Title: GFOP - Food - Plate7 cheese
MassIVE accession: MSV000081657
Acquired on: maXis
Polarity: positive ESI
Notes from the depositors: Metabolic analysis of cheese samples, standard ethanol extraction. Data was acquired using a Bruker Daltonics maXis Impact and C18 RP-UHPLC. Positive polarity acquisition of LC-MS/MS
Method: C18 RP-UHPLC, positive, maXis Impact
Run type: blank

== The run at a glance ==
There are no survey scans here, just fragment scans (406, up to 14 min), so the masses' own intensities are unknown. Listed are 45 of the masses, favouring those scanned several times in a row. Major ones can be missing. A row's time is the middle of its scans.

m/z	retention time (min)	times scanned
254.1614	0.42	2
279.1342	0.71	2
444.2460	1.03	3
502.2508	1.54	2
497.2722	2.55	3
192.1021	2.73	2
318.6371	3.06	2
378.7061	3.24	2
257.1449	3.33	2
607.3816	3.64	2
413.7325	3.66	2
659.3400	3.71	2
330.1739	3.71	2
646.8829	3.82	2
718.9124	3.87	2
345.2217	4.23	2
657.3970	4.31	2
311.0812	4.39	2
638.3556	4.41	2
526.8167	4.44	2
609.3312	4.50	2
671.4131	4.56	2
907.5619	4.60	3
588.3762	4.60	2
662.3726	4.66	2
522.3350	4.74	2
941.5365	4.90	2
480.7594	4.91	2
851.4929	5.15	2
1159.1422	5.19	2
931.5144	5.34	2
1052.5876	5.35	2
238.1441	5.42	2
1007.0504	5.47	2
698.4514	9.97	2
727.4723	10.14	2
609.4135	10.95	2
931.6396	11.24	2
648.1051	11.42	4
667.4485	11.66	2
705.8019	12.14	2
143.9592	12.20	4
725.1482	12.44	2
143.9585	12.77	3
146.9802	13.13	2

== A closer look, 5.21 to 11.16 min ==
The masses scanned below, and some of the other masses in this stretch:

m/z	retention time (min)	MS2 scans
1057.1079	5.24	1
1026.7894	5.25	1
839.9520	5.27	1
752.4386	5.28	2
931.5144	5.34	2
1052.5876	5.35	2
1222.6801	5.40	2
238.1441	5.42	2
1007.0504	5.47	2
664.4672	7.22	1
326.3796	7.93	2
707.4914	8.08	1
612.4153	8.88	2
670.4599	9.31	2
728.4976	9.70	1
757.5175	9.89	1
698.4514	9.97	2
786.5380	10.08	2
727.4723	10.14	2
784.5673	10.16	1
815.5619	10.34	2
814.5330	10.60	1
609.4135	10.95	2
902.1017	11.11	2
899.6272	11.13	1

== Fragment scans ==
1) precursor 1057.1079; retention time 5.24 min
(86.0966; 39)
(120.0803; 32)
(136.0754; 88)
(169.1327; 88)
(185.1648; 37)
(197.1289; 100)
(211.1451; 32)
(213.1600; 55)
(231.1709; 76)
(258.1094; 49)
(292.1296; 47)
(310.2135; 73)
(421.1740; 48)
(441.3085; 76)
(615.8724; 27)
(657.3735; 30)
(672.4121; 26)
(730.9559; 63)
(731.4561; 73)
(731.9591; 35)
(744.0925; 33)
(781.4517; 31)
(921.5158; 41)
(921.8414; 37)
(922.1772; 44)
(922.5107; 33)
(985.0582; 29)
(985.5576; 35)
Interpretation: By mass alone: 120.0803 C8H10N+, 86.0966 C5H12N+. Commonly read as 120.0803 (phenylalanine immonium), 86.0966 (leucine or isoleucine immonium), though other structures fit. No confident formula. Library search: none.

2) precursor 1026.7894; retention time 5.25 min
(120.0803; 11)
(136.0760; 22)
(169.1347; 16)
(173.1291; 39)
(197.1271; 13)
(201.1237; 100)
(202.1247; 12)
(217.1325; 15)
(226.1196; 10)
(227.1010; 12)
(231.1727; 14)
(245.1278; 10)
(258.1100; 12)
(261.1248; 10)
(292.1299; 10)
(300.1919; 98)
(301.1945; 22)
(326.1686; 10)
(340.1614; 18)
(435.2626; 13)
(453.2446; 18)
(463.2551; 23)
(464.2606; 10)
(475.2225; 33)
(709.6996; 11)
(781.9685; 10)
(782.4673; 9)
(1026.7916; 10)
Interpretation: By mass alone: 136.0760 C8H10NO+, 120.0803 C8H10N+. Commonly read as 136.0760 (tyrosine immonium), though other structures fit. No confident formula. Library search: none.

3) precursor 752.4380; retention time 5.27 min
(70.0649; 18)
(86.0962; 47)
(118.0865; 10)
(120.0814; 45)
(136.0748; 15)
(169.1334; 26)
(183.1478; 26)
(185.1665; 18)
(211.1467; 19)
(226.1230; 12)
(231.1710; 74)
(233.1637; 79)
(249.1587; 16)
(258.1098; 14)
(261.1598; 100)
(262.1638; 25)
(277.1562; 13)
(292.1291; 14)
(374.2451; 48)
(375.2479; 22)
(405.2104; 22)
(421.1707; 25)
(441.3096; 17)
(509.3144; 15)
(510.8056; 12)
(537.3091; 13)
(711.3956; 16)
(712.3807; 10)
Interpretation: By mass alone: 120.0814 C8H10N+, 118.0865 C5H12NO2+, 86.0962 C5H12N+, 70.0649 C4H8N+. Commonly read as 120.0814 (phenylalanine immonium), 86.0962 (leucine or isoleucine immonium), 70.0649 (proline immonium), though other structures fit. No confident formula. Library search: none.

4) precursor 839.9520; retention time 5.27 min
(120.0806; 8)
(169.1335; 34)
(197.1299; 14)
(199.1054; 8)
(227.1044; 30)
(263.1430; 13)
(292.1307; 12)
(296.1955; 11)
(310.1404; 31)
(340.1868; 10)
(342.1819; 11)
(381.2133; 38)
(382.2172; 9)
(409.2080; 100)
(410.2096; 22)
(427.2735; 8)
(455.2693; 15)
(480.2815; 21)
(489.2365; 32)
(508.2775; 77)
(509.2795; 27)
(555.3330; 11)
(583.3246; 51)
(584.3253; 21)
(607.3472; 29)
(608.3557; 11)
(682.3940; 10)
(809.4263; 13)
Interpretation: By mass alone: 120.0806 C8H10N+. No confident formula. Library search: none.

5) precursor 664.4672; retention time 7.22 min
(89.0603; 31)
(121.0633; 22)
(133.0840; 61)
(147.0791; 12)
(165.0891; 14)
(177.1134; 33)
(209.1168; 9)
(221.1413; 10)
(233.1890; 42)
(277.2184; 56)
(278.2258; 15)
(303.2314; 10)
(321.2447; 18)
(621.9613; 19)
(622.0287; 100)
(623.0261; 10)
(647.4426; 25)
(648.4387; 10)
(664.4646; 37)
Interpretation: Ion formula probably C34H66NO11+. This scan alone may not settle the call.

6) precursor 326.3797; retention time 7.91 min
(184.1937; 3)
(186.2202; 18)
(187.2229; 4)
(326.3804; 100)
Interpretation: Ion formula C22H48N+; adduct and structure open. This scan alone may not settle the call.

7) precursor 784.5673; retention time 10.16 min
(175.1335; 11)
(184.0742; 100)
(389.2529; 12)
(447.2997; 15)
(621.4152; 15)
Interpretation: Tentatively arachidonoyl monothiophosphatidylcholine, CCCCCC=CCC=CCC=CCC=CCCCC(=O)SC(COCCCCCCCCCCCCCCCC)COP(=O)(O)OCC[N+](C)(C)C or a related isomer (C44H83NO6PS, [M]+).
Annotated peaks: 447.2997 C27H44O3P+ | 389.2529 C24H37O2S+ | 184.0742 C5H15NO4P+ | 175.1335 C9H19O3+

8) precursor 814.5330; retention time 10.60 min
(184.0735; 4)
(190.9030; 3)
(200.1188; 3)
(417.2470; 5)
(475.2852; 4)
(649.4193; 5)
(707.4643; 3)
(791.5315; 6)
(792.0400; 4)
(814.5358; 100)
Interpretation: Ion formula probably C45H78NNaO8P+.
Annotated peaks: 814.5358 precursor | 475.2852 C27H42NO4P+•

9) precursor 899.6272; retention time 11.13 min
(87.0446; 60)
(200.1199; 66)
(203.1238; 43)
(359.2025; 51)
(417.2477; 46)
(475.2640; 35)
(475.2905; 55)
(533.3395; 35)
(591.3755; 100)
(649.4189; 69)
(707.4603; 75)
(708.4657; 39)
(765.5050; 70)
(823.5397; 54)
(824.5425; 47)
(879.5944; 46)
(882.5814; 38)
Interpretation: A weak lead: PC 44:10, C52H84NO8P, [M+NH4]+.
Annotated peaks: 824.5425 C48H77N2O7P+• | 708.4657 C42H65N2O5P+• | 591.3755 C29H56N2O8P+ | 475.2905 C23H44N2O6P+ | 475.2640 C34H35O2+ | 359.2025 C25H27O2+ | 87.0446 C4H7O2+

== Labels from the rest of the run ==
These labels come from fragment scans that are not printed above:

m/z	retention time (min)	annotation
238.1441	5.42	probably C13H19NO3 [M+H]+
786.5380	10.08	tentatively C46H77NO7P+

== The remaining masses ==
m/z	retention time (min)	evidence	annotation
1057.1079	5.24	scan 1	no label
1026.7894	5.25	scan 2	no label
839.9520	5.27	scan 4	no label
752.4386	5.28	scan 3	no label
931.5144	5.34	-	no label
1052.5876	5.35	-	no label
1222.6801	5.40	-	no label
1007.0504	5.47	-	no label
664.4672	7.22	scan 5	tentatively C34H66NO11+
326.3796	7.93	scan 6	probably C22H48N+
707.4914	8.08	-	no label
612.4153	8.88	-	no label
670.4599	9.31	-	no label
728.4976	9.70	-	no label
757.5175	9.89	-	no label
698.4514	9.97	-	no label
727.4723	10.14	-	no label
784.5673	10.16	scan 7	tentatively arachidonoyl monothiophosphatidylcholine or an isomer, C44H83NO6PS [M]+
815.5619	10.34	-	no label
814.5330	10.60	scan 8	tentatively C45H78NNaO8P+
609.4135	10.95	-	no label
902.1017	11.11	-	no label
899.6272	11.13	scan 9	tentatively PC 44:10, C52H84NO8P [M+NH4]+